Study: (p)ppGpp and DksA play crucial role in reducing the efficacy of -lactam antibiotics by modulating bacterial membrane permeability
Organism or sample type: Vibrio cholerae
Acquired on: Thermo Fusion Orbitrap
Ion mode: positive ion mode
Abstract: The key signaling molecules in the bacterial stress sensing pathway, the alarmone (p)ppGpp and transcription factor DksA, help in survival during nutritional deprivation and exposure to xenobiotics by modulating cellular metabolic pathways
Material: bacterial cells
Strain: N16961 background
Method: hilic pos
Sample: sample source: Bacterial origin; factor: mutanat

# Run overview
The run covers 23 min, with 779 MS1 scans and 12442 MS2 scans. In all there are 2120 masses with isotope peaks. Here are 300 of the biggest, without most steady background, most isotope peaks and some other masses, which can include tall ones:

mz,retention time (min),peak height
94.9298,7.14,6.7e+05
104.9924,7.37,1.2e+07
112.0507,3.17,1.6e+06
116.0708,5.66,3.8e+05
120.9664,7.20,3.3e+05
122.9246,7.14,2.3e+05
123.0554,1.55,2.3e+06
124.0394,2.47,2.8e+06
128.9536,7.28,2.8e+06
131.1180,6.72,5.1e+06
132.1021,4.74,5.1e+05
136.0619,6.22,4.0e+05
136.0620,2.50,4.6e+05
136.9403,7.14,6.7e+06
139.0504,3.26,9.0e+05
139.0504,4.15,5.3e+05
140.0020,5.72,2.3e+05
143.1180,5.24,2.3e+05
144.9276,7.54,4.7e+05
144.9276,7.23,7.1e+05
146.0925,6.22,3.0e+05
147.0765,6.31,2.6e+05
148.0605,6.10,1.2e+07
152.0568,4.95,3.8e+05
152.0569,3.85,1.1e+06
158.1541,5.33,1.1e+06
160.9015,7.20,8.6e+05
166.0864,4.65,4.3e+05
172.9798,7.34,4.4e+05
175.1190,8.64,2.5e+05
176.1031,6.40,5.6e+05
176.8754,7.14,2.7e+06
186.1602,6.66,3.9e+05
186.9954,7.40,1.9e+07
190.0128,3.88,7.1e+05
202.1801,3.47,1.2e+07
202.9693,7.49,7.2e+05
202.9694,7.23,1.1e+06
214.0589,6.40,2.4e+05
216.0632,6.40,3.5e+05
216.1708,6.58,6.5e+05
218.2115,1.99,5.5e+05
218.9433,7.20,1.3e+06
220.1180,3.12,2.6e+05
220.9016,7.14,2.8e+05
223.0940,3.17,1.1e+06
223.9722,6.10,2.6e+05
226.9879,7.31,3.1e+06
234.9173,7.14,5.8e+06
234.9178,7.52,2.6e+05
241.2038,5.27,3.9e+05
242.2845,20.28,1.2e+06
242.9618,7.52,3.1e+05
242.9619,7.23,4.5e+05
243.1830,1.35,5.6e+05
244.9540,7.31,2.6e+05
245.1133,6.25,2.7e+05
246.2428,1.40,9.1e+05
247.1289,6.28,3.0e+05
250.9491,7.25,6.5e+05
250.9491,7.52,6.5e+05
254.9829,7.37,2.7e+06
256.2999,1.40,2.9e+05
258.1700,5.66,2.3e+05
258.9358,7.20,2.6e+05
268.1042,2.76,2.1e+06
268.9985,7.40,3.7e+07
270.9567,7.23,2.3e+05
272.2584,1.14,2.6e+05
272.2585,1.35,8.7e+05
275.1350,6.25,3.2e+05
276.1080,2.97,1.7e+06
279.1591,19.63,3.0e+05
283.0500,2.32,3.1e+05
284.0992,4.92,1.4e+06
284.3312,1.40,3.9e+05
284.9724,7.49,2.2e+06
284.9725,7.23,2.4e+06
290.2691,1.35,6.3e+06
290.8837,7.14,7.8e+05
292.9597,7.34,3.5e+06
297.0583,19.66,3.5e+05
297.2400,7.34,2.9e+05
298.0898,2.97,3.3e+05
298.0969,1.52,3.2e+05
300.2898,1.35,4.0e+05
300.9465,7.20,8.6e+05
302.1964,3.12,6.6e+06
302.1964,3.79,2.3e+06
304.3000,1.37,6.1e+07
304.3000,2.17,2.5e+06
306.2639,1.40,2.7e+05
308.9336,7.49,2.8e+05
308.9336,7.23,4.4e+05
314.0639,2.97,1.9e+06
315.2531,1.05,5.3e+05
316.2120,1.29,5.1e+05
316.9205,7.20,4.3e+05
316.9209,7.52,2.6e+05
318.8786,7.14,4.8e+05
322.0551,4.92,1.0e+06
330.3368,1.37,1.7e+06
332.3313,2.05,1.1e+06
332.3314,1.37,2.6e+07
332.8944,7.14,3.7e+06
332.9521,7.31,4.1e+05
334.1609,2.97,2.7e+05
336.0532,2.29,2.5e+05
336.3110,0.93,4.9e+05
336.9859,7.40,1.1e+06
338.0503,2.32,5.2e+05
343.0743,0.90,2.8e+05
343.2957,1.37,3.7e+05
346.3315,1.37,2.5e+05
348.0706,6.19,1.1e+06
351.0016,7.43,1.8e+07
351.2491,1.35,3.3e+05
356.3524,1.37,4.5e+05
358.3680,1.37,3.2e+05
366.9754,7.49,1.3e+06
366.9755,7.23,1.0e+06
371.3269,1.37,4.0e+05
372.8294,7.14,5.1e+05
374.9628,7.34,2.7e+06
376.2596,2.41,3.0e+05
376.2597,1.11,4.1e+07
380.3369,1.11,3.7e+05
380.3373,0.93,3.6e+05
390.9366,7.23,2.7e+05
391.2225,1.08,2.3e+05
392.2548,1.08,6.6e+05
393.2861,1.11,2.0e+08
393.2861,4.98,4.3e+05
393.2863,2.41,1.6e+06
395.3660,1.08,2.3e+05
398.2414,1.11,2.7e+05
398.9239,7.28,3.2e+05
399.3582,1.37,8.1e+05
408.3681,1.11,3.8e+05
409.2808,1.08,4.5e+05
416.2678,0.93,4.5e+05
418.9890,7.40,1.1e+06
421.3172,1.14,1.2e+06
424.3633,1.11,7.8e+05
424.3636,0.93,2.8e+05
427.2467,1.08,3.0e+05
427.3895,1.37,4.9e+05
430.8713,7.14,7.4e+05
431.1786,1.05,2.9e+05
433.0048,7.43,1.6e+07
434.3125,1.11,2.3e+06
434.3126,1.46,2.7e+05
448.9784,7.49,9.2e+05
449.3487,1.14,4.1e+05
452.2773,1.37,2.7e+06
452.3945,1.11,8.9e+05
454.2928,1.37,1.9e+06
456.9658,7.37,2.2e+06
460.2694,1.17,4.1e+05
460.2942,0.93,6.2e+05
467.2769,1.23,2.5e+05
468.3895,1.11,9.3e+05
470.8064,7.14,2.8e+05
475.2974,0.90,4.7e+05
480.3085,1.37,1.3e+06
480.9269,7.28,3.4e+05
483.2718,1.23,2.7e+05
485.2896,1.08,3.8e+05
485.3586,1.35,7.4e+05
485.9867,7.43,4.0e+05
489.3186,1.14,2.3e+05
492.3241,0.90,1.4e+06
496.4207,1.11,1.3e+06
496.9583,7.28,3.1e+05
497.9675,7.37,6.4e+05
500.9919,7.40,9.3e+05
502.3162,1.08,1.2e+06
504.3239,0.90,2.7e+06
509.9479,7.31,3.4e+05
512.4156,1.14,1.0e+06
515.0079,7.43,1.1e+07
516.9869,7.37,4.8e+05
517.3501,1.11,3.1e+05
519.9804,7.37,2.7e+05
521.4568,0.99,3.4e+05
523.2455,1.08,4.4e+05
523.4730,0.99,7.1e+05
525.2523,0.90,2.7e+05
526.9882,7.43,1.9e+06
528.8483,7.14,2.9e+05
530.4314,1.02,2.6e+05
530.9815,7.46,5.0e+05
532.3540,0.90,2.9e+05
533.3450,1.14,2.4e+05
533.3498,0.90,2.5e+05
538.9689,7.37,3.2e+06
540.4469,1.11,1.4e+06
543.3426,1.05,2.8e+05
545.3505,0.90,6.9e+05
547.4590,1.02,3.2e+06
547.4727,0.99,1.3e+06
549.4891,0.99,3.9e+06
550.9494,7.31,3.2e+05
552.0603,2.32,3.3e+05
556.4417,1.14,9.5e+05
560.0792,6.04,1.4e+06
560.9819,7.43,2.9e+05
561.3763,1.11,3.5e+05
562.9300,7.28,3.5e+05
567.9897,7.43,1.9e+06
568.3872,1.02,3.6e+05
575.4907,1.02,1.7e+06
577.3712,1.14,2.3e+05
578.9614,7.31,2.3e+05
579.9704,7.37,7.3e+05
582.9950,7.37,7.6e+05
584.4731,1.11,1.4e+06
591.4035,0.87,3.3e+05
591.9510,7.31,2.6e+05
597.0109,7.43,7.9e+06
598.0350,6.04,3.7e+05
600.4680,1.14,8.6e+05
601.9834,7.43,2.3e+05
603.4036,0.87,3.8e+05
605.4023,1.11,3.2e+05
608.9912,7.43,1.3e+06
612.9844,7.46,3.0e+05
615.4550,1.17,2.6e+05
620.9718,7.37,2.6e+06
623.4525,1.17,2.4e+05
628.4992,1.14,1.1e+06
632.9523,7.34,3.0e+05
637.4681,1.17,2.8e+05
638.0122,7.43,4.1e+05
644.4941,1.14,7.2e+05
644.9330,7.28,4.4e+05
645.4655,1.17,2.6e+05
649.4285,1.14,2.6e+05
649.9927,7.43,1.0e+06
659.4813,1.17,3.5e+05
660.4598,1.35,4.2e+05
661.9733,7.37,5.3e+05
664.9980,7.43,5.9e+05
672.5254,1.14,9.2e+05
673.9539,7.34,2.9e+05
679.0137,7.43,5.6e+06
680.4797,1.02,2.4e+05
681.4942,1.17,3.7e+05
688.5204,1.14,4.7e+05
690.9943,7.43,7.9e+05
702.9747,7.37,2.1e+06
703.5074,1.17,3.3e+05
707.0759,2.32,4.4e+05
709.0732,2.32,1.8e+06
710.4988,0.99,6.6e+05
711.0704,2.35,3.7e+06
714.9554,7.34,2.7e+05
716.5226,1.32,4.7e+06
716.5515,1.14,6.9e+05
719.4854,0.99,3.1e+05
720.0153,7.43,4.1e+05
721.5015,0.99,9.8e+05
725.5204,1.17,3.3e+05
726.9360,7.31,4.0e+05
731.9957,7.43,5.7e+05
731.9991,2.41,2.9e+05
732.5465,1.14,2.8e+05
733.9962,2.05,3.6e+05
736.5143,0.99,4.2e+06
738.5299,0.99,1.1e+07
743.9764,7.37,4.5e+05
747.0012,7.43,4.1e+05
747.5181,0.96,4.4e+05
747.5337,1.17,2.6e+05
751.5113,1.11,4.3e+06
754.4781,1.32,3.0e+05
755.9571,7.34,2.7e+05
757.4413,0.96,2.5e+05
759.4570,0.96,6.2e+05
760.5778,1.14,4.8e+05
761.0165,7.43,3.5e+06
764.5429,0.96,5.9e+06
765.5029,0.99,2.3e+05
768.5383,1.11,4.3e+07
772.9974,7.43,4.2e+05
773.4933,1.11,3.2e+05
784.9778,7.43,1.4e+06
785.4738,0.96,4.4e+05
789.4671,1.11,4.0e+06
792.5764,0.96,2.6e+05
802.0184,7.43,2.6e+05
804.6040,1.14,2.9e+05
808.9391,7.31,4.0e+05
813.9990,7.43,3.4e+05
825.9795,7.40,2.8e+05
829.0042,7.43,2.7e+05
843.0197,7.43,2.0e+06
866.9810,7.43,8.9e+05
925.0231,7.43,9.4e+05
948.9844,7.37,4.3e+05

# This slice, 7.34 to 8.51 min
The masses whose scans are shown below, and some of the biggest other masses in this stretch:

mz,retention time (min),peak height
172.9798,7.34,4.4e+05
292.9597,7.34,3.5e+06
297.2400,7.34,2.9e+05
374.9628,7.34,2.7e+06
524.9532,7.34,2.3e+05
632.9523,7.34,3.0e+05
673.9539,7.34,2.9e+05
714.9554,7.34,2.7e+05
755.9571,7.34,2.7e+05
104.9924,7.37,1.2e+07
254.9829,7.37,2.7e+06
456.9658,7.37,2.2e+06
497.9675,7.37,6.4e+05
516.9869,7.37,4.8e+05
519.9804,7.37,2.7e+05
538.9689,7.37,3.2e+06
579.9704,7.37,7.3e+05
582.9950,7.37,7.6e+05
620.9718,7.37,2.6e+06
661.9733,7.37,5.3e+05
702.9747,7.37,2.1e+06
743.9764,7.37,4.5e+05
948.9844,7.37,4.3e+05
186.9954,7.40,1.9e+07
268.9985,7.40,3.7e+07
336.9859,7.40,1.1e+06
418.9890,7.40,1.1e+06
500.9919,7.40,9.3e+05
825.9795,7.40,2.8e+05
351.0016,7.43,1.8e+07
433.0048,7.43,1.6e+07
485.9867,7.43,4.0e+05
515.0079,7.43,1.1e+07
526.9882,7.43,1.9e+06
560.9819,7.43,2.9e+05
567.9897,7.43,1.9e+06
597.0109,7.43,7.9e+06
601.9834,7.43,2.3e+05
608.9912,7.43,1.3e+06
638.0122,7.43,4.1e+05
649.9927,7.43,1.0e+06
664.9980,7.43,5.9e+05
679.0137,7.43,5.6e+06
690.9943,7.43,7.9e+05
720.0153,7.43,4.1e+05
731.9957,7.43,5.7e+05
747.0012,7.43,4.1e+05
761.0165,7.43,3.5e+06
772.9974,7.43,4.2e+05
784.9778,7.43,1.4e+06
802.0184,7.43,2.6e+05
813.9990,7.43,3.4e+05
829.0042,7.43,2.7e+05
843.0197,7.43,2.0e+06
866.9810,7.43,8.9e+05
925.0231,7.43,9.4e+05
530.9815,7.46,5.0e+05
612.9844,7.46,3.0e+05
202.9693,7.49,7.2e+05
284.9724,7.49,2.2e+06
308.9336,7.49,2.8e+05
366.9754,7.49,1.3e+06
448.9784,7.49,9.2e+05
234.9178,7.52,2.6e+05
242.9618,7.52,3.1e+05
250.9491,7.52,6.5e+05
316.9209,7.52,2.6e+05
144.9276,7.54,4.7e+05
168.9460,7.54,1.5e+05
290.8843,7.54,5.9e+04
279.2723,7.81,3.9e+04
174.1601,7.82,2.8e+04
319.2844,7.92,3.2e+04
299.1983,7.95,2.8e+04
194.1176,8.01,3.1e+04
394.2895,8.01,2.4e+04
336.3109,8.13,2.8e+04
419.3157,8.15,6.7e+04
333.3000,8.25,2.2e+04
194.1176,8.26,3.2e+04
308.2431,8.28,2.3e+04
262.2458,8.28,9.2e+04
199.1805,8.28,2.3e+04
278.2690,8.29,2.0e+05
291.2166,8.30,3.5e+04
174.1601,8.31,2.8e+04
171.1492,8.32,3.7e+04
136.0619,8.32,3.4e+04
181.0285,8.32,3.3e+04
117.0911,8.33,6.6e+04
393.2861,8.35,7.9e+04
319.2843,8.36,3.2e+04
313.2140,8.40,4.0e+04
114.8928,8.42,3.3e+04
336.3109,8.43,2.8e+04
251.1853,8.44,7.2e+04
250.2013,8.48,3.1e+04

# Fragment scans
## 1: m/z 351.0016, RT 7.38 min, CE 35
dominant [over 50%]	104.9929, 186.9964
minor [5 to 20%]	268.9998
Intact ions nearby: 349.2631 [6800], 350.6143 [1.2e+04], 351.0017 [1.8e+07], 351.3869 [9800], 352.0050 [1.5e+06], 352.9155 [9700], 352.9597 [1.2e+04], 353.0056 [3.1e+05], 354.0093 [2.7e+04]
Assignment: Probably not a sample metabolite as such: salt cluster ion, C8H12O8Na5+. Estimated probability 0.97.

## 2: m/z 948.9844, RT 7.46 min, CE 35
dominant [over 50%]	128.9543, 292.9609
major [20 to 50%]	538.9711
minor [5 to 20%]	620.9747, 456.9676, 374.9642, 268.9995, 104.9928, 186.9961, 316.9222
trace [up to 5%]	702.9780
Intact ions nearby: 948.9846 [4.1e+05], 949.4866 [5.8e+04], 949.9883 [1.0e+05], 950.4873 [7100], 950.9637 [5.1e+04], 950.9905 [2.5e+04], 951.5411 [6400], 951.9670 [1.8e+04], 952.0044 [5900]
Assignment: Probably not a sample metabolite as such: salt cluster ion, C18H29N2O25Na12+. Estimated probability 0.83.

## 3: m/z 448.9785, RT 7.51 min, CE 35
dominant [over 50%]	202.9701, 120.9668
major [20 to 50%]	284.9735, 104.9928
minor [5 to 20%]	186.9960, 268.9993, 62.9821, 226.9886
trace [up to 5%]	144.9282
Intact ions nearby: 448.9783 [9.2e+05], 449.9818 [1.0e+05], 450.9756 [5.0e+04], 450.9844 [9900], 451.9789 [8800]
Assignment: Likely inorganic or metal-containing ion. Estimated probability 0.80.

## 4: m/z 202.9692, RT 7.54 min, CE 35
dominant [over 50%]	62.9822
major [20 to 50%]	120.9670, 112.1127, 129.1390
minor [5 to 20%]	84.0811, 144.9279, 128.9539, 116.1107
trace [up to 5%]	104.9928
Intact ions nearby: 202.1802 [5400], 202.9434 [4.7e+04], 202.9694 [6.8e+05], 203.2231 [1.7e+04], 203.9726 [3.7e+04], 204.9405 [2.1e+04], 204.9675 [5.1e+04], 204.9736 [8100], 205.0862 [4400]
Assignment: Probably not a sample metabolite as such: salt cluster ion, C4H6O4Na2K+. Estimated probability 0.95.

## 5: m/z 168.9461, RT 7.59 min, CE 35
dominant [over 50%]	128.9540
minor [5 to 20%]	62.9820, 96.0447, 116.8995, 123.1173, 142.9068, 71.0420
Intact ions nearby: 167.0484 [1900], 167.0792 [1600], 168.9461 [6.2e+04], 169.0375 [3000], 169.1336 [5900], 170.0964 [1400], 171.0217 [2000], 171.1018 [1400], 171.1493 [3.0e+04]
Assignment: No annotation.

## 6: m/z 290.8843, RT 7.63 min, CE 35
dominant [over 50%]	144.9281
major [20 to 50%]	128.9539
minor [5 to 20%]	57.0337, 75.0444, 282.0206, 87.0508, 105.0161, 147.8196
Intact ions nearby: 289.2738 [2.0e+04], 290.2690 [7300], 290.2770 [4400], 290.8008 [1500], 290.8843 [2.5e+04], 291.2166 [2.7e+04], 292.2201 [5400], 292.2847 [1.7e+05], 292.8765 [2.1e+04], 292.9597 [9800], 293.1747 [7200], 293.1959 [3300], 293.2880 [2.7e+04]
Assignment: Likely inorganic or metal-containing ion. This scan alone may not settle the call. Estimated probability 0.78. The spectrum may be mixed.

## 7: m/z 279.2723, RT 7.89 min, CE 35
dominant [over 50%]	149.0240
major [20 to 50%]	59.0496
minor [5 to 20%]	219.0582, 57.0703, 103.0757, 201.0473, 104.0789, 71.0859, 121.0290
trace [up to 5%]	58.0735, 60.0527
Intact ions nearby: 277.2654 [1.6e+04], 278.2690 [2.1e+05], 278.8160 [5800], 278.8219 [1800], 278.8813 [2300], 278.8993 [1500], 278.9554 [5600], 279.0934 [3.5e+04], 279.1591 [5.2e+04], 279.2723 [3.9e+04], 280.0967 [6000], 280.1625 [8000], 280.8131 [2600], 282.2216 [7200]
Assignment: Composition C15H36NO3+; not identified further. What was isolated is the M+1 isotope of that ion. The spectrum may be mixed.

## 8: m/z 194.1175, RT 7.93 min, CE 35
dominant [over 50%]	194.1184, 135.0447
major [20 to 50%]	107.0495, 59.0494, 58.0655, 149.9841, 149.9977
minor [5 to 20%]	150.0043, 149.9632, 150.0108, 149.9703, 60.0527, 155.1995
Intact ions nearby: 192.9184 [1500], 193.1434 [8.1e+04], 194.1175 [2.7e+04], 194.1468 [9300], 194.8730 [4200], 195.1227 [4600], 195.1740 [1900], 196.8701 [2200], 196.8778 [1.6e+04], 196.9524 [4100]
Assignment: Composition C11H16NO2+; not identified further. This scan alone may not settle the call. Estimated probability 0.98.
Assigned peaks:
- 194.1184 = C11H16NO2+ precursor
- 135.0447 = C8H7O2+ (loss of C3H9N)
- 107.0495 = C7H7O+ (loss of C4H9NO)
- 59.0494 = C3H7O+
- 58.0655 = C3H8N+
Ranked candidates for C11H16NO2 [M]+:
- (4-carboxyphenyl)methyl-trimethylazanium, C[N+](C)(C)Cc1ccc(C(=O)O)cc1: 0.27
- none of these: 0.73

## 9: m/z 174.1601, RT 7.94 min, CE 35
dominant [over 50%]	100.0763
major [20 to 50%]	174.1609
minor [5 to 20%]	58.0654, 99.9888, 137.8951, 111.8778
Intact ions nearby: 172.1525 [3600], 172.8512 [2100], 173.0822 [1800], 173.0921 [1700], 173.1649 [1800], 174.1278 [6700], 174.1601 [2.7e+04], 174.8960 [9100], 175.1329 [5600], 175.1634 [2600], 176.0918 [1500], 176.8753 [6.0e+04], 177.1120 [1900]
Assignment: C8H20N3O+; most likely C8H19N3O as [M+H]+. No structure assigned. Estimated probability 0.80.
Assigned peaks:
- 174.1609 = C8H20N3O+ precursor
- 100.0763 = C5H10NO+ (loss of C3H10N2)
- 58.0654 = C3H8N+
Ranked candidates for C8H19N3O [M+H]+:
- N-[3-(3-aminopropylamino)propyl]acetamide, CC(=O)NCCCNCCCN: 0.41
- 4-(3-aminopropylamino)-N-methylbutanamide, CNC(=O)CCCNCCCN: 0.04
- N-[2-[2-aminoethyl(methyl)amino]ethyl]-N-methylacetamide, CC(=O)N(C)CCN(C)CCN: 0.03
- none of these: 0.52

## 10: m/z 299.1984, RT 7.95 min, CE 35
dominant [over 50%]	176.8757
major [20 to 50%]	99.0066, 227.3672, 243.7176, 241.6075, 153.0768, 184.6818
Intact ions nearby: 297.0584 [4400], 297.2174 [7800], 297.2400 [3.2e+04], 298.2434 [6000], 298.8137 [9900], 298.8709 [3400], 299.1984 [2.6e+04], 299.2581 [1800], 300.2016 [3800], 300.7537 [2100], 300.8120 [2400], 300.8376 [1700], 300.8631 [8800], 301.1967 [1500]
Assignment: Composition C15H32KO3+; not identified further. Another ion of the same compound would help confirm this. Much of the strong signal is not assigned to this ion.

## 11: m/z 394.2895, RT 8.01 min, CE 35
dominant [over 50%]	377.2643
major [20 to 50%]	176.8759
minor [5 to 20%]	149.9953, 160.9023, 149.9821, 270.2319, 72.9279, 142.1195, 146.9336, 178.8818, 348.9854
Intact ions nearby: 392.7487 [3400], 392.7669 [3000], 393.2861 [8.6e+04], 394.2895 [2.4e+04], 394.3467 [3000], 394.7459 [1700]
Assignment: Ion formula probably C21H37N4O3+. What was isolated is the M+1 isotope of that ion.

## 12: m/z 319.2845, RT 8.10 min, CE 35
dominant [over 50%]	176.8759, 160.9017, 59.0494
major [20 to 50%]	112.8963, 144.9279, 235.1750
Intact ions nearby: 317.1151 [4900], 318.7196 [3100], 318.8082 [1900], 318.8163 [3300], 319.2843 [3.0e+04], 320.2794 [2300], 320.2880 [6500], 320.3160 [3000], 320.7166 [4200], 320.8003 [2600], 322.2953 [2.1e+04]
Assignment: Ion formula probably C18H39O4+. Another ion of the same compound would help confirm this. Much of the strong signal is not assigned to this ion.

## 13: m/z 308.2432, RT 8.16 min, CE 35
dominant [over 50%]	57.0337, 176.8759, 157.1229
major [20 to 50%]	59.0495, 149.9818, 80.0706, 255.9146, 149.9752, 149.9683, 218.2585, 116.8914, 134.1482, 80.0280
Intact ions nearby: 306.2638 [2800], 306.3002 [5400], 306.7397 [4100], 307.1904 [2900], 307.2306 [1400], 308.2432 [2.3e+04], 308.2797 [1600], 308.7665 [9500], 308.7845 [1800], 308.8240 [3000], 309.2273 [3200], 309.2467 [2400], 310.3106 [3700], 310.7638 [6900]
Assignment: Ion formula probably C15H34NO5+. Another ion of the same compound would help confirm this.

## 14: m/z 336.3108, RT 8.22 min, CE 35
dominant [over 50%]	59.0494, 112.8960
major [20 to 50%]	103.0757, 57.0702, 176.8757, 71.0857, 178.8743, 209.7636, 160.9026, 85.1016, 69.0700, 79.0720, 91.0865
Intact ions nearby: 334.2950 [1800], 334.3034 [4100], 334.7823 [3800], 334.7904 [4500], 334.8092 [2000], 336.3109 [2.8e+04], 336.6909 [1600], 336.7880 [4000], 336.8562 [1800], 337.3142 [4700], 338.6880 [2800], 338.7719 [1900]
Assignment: Ion formula probably C18H42NO4+. Estimated probability 0.66.
Assigned peaks:
- 103.0757 = C5H11O2+
- 85.1016 = C6H13+
- 71.0857 = C5H11+
- 69.0700 = C5H9+
- 59.0494 = C3H7O+
- 57.0702 = C4H9+
Ranked candidates for C18H38O4 [M+NH4]+:
- 1-[2-[2-(2-methoxyethoxy)ethoxy]ethoxy]undecane, CCCCCCCCCCCOCCOCCOCCOC: 0.53
- none of these: 0.47

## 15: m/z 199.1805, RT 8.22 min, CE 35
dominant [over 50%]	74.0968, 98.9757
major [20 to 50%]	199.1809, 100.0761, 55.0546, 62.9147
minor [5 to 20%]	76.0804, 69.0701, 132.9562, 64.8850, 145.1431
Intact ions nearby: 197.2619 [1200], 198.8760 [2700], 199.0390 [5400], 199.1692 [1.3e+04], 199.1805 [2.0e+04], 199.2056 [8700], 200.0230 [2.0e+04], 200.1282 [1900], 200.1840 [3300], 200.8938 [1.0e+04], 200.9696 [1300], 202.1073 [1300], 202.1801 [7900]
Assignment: Composition C11H23N2O+; not identified further. This scan alone may not settle the call. Estimated probability 0.92. The spectrum may be mixed.
Assigned peaks:
- 199.1809 = C11H23N2O+ precursor
- 100.0761 = C5H10NO+ (loss of C6H13N)
- 74.0968 = C4H12N+
- 69.0701 = C5H9+
- 55.0546 = C4H7+
Ranked candidates for C11H22N2O [M+H]+:
- 3-cyclohexyl-1,1-diethylurea, CCN(CC)C(=O)NC1CCCCC1: 0.22
- none of these: 0.78

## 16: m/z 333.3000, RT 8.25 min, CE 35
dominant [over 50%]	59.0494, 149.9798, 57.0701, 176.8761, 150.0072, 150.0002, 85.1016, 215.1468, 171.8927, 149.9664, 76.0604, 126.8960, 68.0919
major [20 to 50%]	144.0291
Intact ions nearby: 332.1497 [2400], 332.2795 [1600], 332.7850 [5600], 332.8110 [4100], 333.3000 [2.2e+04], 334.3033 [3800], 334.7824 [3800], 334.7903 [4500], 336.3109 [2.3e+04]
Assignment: Ion formula probably C19H41O4+. Much of the strong signal is not assigned to this ion.

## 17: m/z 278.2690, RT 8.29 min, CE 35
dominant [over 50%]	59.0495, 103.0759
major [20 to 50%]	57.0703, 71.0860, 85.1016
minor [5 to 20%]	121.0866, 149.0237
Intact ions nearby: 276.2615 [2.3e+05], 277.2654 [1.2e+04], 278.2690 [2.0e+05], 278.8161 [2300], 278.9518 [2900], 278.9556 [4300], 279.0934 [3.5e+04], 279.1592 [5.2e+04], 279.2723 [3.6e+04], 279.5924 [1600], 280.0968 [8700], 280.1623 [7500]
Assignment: Tentatively 1-[2-(2-methoxyethoxy)ethoxy]decane, CCCCCCCCCCOCCOCCOC or a related isomer (C15H32O3, [M+NH4]+). Estimated probability 0.52.
Assigned peaks:
- 121.0866 = C5H13O3+
- 103.0759 = C5H11O2+
- 85.1016 = C6H13+
- 71.0860 = C5H11+
- 59.0495 = C3H7O+
- 57.0703 = C4H9+

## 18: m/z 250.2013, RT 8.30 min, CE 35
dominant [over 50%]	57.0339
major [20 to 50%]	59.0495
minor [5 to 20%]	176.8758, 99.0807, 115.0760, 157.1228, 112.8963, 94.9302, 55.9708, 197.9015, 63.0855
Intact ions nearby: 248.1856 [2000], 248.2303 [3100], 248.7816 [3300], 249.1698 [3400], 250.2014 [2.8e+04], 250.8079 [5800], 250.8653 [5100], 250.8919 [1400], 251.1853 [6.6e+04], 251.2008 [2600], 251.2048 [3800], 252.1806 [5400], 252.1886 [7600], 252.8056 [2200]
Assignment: Ion formula probably C12H28NO4+. Estimated probability 0.67.
Assigned peaks:
- 157.1228 = C9H17O2+
- 115.0760 = C6H11O2+
- 99.0807 = C6H11O+
- 59.0495 = C3H7O+
- 57.0339 = C3H5O+
Ranked candidates for C12H24O4 [M+NH4]+:
- C=CCOCC(C)OCC(C)OCC(C)O: 0.31
- 2-[2-(2-prop-2-enoxypropoxy)propoxy]propan-1-ol, C=CCOC(C)COC(C)COC(C)CO: 0.05
- none of these: 0.64

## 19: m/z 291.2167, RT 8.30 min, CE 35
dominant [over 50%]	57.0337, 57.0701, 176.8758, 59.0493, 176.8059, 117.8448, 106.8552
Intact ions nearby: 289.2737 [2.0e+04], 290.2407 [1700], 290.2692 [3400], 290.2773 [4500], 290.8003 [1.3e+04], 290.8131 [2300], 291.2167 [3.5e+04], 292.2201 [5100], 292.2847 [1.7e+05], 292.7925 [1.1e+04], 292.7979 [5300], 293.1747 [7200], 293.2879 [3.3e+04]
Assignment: Ion formula probably C15H31O5+. Much of the strong signal is not assigned to this ion.

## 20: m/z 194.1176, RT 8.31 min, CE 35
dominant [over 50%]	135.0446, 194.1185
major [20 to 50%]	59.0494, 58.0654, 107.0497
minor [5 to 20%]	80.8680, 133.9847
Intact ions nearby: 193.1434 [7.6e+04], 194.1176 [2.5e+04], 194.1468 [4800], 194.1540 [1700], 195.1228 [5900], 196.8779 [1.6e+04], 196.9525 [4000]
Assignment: Tentatively (4-carboxyphenyl)methyl-trimethylazanium, C[N+](C)(C)Cc1ccc(C(=O)O)cc1 or a related isomer (C11H16NO2, [M]+). Estimated probability 0.52.
Assigned peaks:
- 194.1185 = C11H16NO2+ precursor
- 135.0446 = C8H7O2+ (loss of C3H9N)
- 107.0497 = C7H7O+ (loss of C4H9NO)
- 59.0494 = C3H7O+
- 58.0654 = C3H8N+
Ranked candidates for C11H16NO2 [M]+:
- (4-carboxyphenyl)methyl-trimethylazanium, C[N+](C)(C)Cc1ccc(C(=O)O)cc1: 0.33
- (3-carboxyphenyl)methyl-trimethylazanium, C[N+](C)(C)Cc1cccc(C(=O)O)c1: 0.06
- none of these: 0.61

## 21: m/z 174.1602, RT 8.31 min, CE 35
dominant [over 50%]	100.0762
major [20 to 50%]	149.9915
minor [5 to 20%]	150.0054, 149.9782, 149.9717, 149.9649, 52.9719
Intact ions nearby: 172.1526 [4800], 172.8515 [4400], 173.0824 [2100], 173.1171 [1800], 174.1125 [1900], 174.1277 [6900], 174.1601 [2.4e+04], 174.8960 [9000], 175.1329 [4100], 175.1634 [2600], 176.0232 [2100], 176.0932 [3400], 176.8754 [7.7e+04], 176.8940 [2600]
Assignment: C8H20N3O+; most likely C8H19N3O as [M+H]+. No structure assigned. This scan alone may not settle the call. Estimated probability 0.84.
Assigned peaks:
- 100.0762 = C5H10NO+ (loss of C3H10N2)
Ranked candidates for C8H19N3O [M+H]+:
- N-[3-(3-aminopropylamino)propyl]acetamide, CC(=O)NCCCNCCCN: 0.14
- none of these: 0.86

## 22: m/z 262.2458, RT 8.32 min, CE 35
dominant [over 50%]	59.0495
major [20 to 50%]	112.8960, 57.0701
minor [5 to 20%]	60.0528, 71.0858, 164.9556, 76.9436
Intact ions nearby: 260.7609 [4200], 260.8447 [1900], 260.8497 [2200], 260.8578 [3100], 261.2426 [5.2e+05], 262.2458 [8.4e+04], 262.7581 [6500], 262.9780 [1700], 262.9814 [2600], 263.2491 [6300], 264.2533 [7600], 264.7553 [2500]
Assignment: C15H33O3+; most likely C15H32O3 as [M+H]+. No structure assigned. What was isolated is the M+1 isotope of that ion. Estimated probability 0.90.

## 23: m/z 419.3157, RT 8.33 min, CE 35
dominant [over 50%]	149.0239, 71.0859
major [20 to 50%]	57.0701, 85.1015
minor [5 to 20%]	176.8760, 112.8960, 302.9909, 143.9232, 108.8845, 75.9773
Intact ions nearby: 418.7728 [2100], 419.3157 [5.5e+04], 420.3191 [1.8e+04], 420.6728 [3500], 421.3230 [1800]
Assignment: Formula candidates: C26H43O4+, score 0.73. Assuming C26H43O4+: assigned ions: 149.0239 C8H5O3+, 85.1015 C6H13+, 71.0859 C5H11+, 57.0701 C4H9+.

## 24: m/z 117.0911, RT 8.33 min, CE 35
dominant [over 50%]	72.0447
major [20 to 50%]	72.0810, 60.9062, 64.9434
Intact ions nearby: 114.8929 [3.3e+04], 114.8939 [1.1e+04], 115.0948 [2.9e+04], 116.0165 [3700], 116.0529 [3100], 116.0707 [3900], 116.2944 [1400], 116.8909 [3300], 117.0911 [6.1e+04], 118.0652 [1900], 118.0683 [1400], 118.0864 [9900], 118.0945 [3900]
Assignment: C6H13O2+; most likely C6H12O2 as [M+H]+. No structure assigned. Much of the strong signal is not assigned to this ion.

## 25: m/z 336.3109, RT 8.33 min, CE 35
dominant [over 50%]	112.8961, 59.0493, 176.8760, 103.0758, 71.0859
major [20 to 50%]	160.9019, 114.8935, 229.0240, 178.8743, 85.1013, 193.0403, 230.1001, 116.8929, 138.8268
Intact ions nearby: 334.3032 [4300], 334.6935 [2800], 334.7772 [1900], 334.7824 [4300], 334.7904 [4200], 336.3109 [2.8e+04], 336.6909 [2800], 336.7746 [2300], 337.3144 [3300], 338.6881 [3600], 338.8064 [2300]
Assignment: Ion formula probably C18H42NO4+. Much of the strong signal is not assigned to this ion.

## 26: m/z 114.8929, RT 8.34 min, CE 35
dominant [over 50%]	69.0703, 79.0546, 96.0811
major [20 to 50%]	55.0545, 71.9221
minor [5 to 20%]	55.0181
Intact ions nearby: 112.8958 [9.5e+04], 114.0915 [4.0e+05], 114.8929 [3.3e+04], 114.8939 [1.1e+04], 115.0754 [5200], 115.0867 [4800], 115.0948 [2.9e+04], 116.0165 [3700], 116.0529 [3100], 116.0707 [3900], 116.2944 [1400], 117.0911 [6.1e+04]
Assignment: No confident match or formula. The spectrum may be mixed.

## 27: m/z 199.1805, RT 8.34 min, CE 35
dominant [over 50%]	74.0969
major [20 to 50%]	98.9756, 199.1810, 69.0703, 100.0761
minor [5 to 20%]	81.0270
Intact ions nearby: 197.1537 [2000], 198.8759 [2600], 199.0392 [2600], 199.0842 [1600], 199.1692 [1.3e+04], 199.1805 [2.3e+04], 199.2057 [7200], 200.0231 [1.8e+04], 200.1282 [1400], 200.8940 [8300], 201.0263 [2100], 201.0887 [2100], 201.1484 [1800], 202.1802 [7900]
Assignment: C11H23N2O+; most likely C11H22N2O as [M+H]+. No structure assigned. Estimated probability 0.72. The spectrum may be mixed.
Assigned peaks:
- 199.1810 = C11H23N2O+ precursor
- 100.0761 = C5H10NO+ (loss of C6H13N)
- 74.0969 = C4H12N+
- 69.0703 = C5H9+
Ranked candidates for C11H22N2O [M+H]+:
- 3-cyclohexyl-1,1-diethylurea, CCN(CC)C(=O)NC1CCCCC1: 0.28
- none of these: 0.72

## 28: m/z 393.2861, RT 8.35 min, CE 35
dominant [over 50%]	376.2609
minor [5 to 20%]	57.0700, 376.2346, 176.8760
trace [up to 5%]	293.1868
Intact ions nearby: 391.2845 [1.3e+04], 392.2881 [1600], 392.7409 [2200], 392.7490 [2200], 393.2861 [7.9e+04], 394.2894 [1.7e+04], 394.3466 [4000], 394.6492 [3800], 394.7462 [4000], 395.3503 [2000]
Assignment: Tentatively CC(C)(C)C(=O)Nc1cc(NC(=O)C(C)(C)C)cc(NC(=O)C(C)(C)C)c1 or a related isomer (C21H33N3O3, [M+NH4]+). Estimated probability 0.51.
Assigned peaks:
- 376.2609 = C21H34N3O3+ (loss of NH3)
- 293.1868 = C16H25N2O3+
- 57.0700 = C4H9+
Ranked candidates for C21H33N3O3 [M+NH4]+:
- CC(C)(C)C(=O)Nc1cc(NC(=O)C(C)(C)C)cc(NC(=O)C(C)(C)C)c1: 0.42
- none of these: 0.58

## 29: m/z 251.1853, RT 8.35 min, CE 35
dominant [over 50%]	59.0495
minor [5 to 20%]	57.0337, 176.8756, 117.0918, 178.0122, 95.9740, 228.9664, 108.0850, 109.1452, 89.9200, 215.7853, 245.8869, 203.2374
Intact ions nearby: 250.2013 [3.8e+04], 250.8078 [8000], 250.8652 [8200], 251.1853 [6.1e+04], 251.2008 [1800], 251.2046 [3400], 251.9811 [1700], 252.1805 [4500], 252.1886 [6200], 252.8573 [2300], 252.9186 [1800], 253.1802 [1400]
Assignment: Tentatively Tetrapropylene glycol, CC(O)COC(C)COC(C)COC(C)CO (C12H26O5, [M+H]+). This scan alone may not settle the call. Estimated probability 0.51.
Assigned peaks:
- 117.0918 = C6H13O2+
- 59.0495 = C3H7O+
- 57.0337 = C3H5O+
Ranked candidates for C12H26O5 [M+H]+:
- Tetrapropylene glycol, CC(O)COC(C)COC(C)COC(C)CO: 0.51
- CC(O)COC(C)COCC(C)OCC(C)O: 0.09
- CCC(O)OC(C)COCC(C)OC(O)CC: 0.04
- none of these: 0.36

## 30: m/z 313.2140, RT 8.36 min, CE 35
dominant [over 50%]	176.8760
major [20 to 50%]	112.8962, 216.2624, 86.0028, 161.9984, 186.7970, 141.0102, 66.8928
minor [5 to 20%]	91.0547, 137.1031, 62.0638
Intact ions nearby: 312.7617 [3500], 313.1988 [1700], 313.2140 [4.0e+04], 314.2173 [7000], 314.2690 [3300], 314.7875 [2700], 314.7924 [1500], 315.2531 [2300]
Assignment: Composition C16H34KO3+; not identified further. Another ion of the same compound would help confirm this. Much of the strong signal is not assigned to this ion.

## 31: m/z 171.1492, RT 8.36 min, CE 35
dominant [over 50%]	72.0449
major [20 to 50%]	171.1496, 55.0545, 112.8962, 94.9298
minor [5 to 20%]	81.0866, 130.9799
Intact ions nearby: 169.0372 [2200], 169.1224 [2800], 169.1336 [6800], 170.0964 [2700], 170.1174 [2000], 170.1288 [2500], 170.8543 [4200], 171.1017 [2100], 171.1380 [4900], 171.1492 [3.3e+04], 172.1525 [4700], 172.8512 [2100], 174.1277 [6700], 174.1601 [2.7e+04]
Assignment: C9H19N2O+; most likely C9H18N2O as [M+H]+. No structure assigned. This scan alone may not settle the call. Estimated probability 0.89.
Assigned peaks:
- 171.1496 = C9H19N2O+ precursor
- 72.0449 = C3H6NO+ (loss of C6H13N)
- 55.0545 = C4H7+
Ranked candidates for C9H18N2O [M+H]+:
- 3-Cyclohexyl-1,1-dimethylurea, CN(C)C(=O)NC1CCCCC1: 0.35
- none of these: 0.65

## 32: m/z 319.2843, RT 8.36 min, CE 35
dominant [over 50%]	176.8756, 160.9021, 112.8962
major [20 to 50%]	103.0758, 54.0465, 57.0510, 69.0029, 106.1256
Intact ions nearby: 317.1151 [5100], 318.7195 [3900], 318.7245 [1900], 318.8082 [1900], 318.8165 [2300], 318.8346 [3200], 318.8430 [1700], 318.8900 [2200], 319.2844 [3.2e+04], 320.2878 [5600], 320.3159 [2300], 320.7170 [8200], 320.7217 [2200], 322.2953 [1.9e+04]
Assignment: Ion formula probably C18H39O4+. Another ion of the same compound would help confirm this. Much of the strong signal is not assigned to this ion.

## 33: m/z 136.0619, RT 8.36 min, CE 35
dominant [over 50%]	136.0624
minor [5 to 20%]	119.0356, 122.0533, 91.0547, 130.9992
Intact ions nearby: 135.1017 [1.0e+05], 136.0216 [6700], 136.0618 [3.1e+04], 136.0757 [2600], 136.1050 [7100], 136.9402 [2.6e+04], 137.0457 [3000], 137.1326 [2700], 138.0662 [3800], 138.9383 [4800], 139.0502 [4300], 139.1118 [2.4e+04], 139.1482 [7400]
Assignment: Composition C5H6N5+; not identified further.

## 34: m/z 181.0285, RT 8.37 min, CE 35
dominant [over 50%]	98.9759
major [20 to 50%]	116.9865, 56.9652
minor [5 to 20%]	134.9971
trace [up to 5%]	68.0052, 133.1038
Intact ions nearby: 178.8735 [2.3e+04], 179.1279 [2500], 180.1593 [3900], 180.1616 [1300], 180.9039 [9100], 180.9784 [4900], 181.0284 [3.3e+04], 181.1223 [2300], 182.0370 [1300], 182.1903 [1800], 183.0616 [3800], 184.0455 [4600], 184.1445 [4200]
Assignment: Likely inorganic or metal-containing ion. Estimated probability 0.80.

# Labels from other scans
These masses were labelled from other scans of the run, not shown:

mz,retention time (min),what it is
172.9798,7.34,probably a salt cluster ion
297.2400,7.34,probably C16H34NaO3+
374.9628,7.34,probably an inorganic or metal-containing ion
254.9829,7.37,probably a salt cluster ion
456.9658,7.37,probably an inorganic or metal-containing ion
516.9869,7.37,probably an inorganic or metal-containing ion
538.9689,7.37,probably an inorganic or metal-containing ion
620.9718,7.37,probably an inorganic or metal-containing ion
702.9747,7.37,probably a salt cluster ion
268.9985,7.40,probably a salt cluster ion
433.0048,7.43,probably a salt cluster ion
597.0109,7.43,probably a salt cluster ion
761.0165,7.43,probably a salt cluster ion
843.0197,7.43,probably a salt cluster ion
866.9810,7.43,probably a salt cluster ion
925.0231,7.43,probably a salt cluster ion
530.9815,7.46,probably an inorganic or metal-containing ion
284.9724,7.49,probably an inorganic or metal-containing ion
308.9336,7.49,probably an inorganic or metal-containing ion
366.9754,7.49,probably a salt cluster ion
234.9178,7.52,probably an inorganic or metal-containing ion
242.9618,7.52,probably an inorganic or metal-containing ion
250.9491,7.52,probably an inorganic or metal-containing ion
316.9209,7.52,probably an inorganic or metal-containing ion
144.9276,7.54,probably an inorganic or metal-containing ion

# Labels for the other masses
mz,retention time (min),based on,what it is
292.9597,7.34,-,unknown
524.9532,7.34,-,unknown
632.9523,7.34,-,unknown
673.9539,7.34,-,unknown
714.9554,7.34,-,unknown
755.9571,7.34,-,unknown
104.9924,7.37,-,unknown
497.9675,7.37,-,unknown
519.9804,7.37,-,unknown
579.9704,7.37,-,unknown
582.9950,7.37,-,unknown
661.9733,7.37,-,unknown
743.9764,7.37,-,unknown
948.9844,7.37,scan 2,probably a salt cluster ion
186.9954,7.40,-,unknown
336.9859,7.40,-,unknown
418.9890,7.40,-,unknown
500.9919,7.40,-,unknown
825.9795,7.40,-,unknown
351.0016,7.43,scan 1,probably a salt cluster ion
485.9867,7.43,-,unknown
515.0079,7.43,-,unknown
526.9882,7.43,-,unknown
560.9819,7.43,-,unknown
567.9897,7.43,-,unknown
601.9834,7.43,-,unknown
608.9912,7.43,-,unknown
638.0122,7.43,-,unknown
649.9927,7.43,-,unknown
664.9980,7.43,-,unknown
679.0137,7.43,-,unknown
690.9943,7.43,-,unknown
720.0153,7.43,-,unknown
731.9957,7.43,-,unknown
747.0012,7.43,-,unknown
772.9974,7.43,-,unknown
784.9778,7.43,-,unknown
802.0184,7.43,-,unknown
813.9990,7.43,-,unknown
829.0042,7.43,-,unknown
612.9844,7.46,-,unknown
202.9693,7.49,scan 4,probably a salt cluster ion
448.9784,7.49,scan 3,probably an inorganic or metal-containing ion
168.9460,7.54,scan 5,unknown
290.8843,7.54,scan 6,probably an inorganic or metal-containing ion
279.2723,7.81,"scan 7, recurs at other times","perhaps an isotope peak of C15H36NO3+ (perhaps background, or a peak's tail)"
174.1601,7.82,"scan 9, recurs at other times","probably C8H19N3O [M+H]+ (perhaps background, or a peak's tail)"
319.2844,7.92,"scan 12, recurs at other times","tentatively C18H39O4+ (the spectrum may be mixed) (perhaps background, or a peak's tail)"
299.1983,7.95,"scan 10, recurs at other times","probably C15H32KO3+ (the spectrum may be mixed) (perhaps background, or a peak's tail)"
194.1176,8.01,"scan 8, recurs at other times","probably C11H16NO2+ (perhaps background, or a peak's tail)"
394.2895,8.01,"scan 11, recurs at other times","perhaps an isotope peak of C21H37N4O3+ (perhaps background, or a peak's tail)"
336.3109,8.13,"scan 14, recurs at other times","tentatively C18H42NO4+ (perhaps background, or a peak's tail)"
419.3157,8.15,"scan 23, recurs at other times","unknown (perhaps background, or a peak's tail)"
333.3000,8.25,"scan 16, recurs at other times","tentatively C19H41O4+ (the spectrum may be mixed) (perhaps background, or a peak's tail)"
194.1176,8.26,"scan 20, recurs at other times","tentatively (4-carboxyphenyl)methyl-trimethylazanium or an isomer, C11H16NO2 [M]+, usually a lab contaminant (perhaps background, or a peak's tail)"
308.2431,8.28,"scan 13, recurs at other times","tentatively C15H34NO5+ (perhaps background, or a peak's tail)"
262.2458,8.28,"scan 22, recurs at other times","perhaps an isotope peak of C15H33O3+ (perhaps background, or a peak's tail)"
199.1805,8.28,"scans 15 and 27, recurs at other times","probably C11H22N2O [M+H]+ (the spectrum may be mixed) (perhaps background, or a peak's tail)"
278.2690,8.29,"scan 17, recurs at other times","tentatively 1-[2-(2-methoxyethoxy)ethoxy]decane or an isomer, C15H32O3 [M+NH4]+, usually a lab contaminant (perhaps background, or a peak's tail)"
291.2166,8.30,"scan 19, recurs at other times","tentatively C15H31O5+ (the spectrum may be mixed) (perhaps background, or a peak's tail)"
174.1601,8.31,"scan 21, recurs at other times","probably C8H19N3O [M+H]+ (perhaps background, or a peak's tail)"
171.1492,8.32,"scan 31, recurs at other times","probably C9H18N2O [M+H]+ (perhaps background, or a peak's tail)"
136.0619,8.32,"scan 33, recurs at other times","probably C5H6N5+ (perhaps background, or a peak's tail)"
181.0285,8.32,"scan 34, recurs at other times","probably an inorganic or metal-containing ion (perhaps background, or a peak's tail)"
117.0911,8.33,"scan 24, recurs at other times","probably C6H12O2 [M+H]+ (the spectrum may be mixed) (perhaps background, or a peak's tail)"
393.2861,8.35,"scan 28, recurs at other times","tentatively CC(C)(C)C(=O)Nc1cc(NC(=O)C(C)(C)C)cc(NC(=O)C(C)(C)C)c1 or an isomer, C21H33N3O3 [M+NH4]+, usually a lab contaminant (perhaps background, or a peak's tail)"
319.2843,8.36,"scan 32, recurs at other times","tentatively C18H39O4+ (the spectrum may be mixed) (perhaps background, or a peak's tail)"
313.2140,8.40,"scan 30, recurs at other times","probably C16H34KO3+ (the spectrum may be mixed) (perhaps background, or a peak's tail)"
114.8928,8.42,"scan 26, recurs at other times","unknown (perhaps background, or a peak's tail)"
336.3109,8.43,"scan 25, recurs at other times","tentatively C18H42NO4+ (the spectrum may be mixed) (perhaps background, or a peak's tail)"
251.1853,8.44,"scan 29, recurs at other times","tentatively Tetrapropylene glycol, C12H26O5 [M+H]+, usually a lab contaminant (perhaps background, or a peak's tail)"
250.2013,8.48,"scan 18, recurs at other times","tentatively C12H28NO4+ (perhaps background, or a peak's tail)"